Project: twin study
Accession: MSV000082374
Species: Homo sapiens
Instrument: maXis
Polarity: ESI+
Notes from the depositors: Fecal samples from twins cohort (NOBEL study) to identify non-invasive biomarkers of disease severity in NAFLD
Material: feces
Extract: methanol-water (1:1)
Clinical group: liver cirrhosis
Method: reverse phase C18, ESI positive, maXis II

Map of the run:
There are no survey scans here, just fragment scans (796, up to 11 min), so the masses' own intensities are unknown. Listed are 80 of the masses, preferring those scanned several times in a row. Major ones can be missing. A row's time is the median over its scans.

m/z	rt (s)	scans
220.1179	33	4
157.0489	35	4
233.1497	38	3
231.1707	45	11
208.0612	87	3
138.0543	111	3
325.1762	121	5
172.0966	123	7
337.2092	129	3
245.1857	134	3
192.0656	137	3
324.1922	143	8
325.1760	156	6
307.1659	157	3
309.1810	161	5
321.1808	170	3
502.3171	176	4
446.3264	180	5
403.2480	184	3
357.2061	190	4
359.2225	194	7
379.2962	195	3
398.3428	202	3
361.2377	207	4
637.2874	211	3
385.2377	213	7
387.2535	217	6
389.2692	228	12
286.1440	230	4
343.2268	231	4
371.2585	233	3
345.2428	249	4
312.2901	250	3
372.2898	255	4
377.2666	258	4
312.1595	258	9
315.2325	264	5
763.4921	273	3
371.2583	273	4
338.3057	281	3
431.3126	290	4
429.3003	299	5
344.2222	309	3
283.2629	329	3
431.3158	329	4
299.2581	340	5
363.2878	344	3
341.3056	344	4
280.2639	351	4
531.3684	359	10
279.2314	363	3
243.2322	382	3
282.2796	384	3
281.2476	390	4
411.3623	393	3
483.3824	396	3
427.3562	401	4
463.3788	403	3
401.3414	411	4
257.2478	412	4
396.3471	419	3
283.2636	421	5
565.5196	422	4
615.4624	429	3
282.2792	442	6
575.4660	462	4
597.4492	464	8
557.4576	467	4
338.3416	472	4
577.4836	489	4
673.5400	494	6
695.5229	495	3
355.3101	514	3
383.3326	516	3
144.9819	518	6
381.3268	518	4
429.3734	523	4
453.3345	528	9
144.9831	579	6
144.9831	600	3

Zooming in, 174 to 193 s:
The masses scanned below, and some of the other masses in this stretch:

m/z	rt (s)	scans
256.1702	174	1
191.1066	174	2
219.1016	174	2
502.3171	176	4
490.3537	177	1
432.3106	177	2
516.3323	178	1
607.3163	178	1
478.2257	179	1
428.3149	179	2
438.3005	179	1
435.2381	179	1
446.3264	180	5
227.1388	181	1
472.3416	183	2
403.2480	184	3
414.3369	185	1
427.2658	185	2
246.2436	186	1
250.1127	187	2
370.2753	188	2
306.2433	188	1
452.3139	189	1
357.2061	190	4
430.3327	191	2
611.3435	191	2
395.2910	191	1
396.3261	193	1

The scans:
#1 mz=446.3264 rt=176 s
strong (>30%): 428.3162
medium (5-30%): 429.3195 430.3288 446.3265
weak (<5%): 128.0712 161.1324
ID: Composition C27H44NO4+; not identified further. Estimated probability 1.00.
Peaks: 428.3162 = C27H42NO3+ loss of H2O; 446.3265 = precursor

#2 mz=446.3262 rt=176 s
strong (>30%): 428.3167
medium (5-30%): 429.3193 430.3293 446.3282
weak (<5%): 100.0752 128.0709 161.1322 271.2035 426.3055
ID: Composition C27H44NO4+; not identified further. Estimated probability 1.00. Class: Steroids and steroid derivatives.
Peaks: 428.3167 = C27H42NO3+ loss of H2O; 446.3282 = precursor

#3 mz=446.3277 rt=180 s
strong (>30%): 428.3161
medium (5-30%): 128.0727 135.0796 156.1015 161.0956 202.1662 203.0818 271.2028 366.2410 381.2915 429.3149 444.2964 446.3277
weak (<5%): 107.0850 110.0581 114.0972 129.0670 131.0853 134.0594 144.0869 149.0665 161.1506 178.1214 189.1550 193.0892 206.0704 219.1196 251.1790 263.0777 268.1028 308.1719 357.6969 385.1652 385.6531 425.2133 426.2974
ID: Composition C27H44NO4+; not identified further. Estimated probability 0.94.
Peaks: 135.0796 = C9H11O+; 156.1015 = C8H14NO2+; 161.0956 = C11H13O+; 366.2410 = C24H32NO2+; 428.3161 = C27H42NO3+ loss of H2O; 446.3277 = precursor

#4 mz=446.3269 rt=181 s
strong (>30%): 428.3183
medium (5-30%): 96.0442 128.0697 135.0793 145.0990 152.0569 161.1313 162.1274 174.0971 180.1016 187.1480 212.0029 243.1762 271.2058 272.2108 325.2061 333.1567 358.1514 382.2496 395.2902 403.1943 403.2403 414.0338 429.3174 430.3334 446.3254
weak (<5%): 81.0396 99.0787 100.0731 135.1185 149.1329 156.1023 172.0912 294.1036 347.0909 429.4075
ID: Composition C27H44NO4+; not identified further.

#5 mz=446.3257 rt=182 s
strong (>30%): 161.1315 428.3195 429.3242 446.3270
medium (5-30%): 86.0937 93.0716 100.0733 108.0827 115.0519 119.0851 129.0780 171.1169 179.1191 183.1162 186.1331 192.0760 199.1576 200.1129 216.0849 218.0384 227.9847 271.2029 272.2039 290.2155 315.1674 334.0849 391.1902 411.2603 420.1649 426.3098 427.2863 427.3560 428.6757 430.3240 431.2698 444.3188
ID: Ion formula probably C27H44NO4+. Some main peaks are unassigned, so the spectrum may be mixed.

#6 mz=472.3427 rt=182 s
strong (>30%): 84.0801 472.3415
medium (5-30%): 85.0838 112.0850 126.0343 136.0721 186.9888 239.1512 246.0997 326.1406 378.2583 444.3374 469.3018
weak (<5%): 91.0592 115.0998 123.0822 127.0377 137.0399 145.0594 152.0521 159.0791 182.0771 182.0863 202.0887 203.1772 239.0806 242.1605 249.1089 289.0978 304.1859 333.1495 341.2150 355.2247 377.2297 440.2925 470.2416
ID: By mass alone: 145.0594 C5H9N2O3+, 84.0801 C5H10N+. Possible markers: 84.0801 (lysine or pipecolate immonium). No formula scored well. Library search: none.

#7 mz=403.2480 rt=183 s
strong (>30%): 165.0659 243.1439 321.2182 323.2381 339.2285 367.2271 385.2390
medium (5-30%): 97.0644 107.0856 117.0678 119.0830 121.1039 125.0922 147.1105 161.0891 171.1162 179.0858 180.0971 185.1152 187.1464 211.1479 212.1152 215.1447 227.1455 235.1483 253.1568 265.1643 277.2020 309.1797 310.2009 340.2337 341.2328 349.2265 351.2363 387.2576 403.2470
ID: Composition C24H35O5+; not identified further. Some main peaks are unassigned, so the spectrum may be mixed.

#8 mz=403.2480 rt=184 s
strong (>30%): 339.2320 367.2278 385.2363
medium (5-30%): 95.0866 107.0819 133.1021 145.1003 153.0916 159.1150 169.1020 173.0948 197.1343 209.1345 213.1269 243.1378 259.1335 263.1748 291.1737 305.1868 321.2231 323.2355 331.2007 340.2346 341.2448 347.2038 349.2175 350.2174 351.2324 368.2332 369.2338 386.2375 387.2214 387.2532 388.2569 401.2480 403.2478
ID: Composition C24H35O5+; not identified further. This scan alone may not settle the call. Estimated probability 0.95.
Peaks: 145.1003 = C11H13+; 173.0948 = C12H13O+; 213.1269 = C15H17O+; 243.1378 = C16H19O2+; 259.1335 = C16H19O3+; 291.1737 = C21H23O+; 323.2355 = C23H31O+ loss of CH4O4; 339.2320 = C23H31O2+ loss of CH2O2 + H2O; 341.2448 = C23H33O2+ loss of CH2O3; 367.2278 = C24H31O3+ loss of 2 H2O; 385.2363 = C24H33O4+ loss of H2O; 403.2478 = precursor

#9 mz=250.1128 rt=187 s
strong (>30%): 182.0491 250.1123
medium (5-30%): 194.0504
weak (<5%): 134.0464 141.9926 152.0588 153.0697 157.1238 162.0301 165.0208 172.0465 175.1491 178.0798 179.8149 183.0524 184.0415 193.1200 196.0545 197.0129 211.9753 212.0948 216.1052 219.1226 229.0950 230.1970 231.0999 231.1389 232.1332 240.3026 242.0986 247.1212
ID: Tentatively N-(3-methylbut-2-enyl)-2-methylsulfanyl-7H-purin-6-amine, CSc1nc(NCC=C(C)C)c2[nH]cnc2n1 (C11H15N5S, [M+H]+). This scan alone may not settle the call. Estimated probability 0.53.
Chance of each structure for C11H15N5S [M+H]+: N-(3-methylbut-2-enyl)-2-methylsulfanyl-7H-purin-6-amine, CSc1nc(NCC=C(C)C)c2[nH]cnc2n1 0.53; none of these 0.47
Peaks: 134.0464 = C5H4N5+; 182.0491 = C6H8N5S+ loss of C5H8; 250.1123 = precursor

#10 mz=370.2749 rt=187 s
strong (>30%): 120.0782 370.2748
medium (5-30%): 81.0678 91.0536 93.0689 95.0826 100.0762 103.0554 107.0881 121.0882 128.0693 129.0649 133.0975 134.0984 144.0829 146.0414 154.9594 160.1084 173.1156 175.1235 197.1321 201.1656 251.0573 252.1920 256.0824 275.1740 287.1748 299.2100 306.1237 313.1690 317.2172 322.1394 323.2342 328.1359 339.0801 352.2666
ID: By mass alone: 129.0649 C5H9N2O2+, 100.0762 C5H10NO+, 93.0689 C7H9+, 91.0536 C7H7+. No formula scored well. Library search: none.

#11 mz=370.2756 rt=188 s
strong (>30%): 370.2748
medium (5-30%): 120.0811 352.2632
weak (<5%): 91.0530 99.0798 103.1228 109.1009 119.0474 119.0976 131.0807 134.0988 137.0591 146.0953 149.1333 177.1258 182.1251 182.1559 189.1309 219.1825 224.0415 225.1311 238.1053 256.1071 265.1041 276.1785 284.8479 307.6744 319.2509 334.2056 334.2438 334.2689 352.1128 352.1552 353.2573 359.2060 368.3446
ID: Neutral losses: H2O to 352.2632. Formula candidates: C24H36NO2+, score 0.69. The first would be C24H35NO2 as [M+H]+. Under C24H36NO2+: assigned ions: 352.2632 C24H34NO+, 177.1258 C12H17O+, 146.0953 C10H12N+, 137.0591 C8H9O2+, 120.0811 C8H10N+, 109.1009 C8H13+, 99.0798 C6H11O+, 91.0530 C7H7+. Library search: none.

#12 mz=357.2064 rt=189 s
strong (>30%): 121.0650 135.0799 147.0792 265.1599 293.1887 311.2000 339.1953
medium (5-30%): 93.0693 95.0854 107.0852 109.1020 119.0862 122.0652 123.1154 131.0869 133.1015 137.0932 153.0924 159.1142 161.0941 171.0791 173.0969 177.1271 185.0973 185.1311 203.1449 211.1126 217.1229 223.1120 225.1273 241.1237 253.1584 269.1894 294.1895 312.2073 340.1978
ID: C22H29O4+; most likely C22H28O4 as [M+H]+. No structure assigned. Estimated probability 0.96.
Chance of each structure for C22H28O4 [M+H]+: CC(C(=O)O)C1CCC2C3CCC4=CC(=O)C=CC4(C)C3C(=O)CC12C 0.08; CC1CC2C3CCC4=CC(=O)C=CC4(C)C3CCC2(C)C1C(=O)C(=O)O 0.05; CC(C(=O)O)C1CCC2C3CCC4=CC(=O)C=CC4(C)C3CC(=O)C12C (in silico) 0.05; CC1CC2C3CCC4=CC(=O)C=CC4(C)C34OC4CC2(C)C1C(=O)CO 0.04; none of these 0.78
Peaks: 93.0693 = C7H9+; 95.0854 = C7H11+; 107.0852 = C8H11+; 121.0650 = C8H9O+; 123.1154 = C9H15+; 133.1015 = C10H13+; 135.0799 = C9H11O+; 147.0792 = C10H11O+; 171.0791 = C12H11O+; 177.1271 = C12H17O+; 185.1311 = C14H17+; 217.1229 = C14H17O2+; 223.1120 = C16H15O+; 225.1273 = C16H17O+; 253.1584 = C18H21O+; 269.1894 = C19H25O+ loss of C3H4O3; 293.1887 = C21H25O+ loss of CH2O2 + H2O; 311.2000 = C21H27O2+ loss of CH2O2; 312.2073 = C21H28O2+•; 339.1953 = C22H27O3+ loss of H2O

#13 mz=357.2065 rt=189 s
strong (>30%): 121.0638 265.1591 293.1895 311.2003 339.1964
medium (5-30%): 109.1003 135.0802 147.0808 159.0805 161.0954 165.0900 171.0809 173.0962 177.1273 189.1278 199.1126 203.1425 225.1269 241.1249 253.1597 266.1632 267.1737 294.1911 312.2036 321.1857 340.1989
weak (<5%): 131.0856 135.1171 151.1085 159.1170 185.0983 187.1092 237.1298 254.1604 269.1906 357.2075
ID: Composition C22H29O4+; not identified further. Estimated probability 1.00.
Peaks: 109.1003 = C8H13+; 121.0638 = C8H9O+; 131.0856 = C10H11+; 135.0802 = C9H11O+; 147.0808 = C10H11O+; 159.0805 = C11H11O+; 159.1170 = C12H15+; 161.0954 = C11H13O+; 165.0900 = C10H13O2+; 171.0809 = C12H11O+; 173.0962 = C12H13O+; 177.1273 = C12H17O+; 189.1278 = C13H17O+; 203.1425 = C14H19O+; 225.1269 = C16H17O+; 265.1591 = C19H21O+ loss of C3H8O3; 267.1737 = C19H23O+ loss of C3H6O3; 269.1906 = C19H25O+ loss of C3H4O3; 293.1895 = C21H25O+ loss of CH2O2 + H2O; 311.2003 = C21H27O2+ loss of CH2O2; 321.1857 = C22H25O2+ loss of 2 H2O; 339.1964 = C22H27O3+ loss of H2O; 357.2075 = precursor

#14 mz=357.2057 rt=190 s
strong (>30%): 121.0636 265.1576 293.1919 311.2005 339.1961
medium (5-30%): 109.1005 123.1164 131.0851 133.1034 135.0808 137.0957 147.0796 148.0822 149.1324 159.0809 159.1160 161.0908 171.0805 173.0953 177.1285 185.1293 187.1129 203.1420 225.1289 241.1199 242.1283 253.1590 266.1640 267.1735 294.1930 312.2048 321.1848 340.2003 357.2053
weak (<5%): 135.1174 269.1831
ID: Composition C22H29O4+; not identified further. Estimated probability 1.00.
Peaks: 109.1005 = C8H13+; 121.0636 = C8H9O+; 123.1164 = C9H15+; 131.0851 = C10H11+; 135.0808 = C9H11O+; 135.1174 = C10H15+; 137.0957 = C9H13O+; 147.0796 = C10H11O+; 149.1324 = C11H17+; 159.0809 = C11H11O+; 159.1160 = C12H15+; 171.0805 = C12H11O+; 173.0953 = C12H13O+; 203.1420 = C14H19O+; 241.1199 = C16H17O2+; 253.1590 = C18H21O+; 265.1576 = C19H21O+ loss of C3H8O3; 267.1735 = C19H23O+ loss of C3H6O3; 311.2005 = C21H27O2+ loss of CH2O2; 321.1848 = C22H25O2+ loss of 2 H2O; 339.1961 = C22H27O3+ loss of H2O; 357.2053 = precursor

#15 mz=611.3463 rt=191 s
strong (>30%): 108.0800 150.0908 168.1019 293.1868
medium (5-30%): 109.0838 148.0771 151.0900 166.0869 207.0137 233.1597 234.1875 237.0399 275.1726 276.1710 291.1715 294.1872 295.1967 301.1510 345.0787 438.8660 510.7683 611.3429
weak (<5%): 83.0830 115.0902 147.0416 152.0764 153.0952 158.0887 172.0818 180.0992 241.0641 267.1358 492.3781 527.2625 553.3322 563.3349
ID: C33H47N4O7+; most likely C33H46N4O7 as [M+H]+. No structure assigned. This scan alone may not settle the call. Estimated probability 0.71.
Peaks: 108.0800 = C7H10N+; 150.0908 = C9H12NO+; 168.1019 = C9H14NO2+; 233.1597 = C9H21N4O3+; 275.1726 = C16H23N2O2+; 295.1967 = C11H27N4O5+; 527.2625 = C31H35N4O4+; 611.3429 = precursor

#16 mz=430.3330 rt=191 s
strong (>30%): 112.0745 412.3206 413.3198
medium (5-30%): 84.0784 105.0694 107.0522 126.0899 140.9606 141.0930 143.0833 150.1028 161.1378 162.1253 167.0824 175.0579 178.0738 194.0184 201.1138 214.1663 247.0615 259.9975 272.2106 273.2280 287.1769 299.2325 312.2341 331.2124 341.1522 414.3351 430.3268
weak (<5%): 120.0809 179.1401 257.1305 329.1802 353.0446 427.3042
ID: Ion formula probably C27H44NO3+. Estimated probability 0.57.
Peaks: 105.0694 = C8H9+; 112.0745 = C6H10NO+; 120.0809 = C8H10N+; 126.0899 = C7H12NO+; 412.3206 = C27H42NO2+ loss of H2O; 430.3268 = precursor

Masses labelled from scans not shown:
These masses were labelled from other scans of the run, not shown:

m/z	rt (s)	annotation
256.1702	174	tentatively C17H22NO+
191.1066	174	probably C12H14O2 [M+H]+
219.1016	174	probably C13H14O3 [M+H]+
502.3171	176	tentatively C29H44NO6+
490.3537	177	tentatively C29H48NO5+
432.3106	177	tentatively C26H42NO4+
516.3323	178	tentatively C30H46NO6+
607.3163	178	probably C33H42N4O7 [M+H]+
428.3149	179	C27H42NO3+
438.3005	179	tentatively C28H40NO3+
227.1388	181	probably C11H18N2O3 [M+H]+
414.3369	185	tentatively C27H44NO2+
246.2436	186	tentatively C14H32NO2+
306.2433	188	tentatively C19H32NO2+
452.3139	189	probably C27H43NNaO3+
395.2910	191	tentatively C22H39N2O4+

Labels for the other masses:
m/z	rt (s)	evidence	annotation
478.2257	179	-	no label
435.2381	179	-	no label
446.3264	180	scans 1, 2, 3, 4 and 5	C27H44NO4+
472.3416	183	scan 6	no label
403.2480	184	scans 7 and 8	probably C24H35O5+ (the spectrum may be mixed)
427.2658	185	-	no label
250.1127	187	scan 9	tentatively N-(3-methylbut-2-enyl)-2-methylsulfanyl-7H-purin-6-amine, C11H15N5S [M+H]+
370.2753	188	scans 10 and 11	no label
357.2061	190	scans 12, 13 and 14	probably C22H28O4 [M+H]+
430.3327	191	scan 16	tentatively C27H44NO3+
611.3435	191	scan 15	probably C33H46N4O7 [M+H]+
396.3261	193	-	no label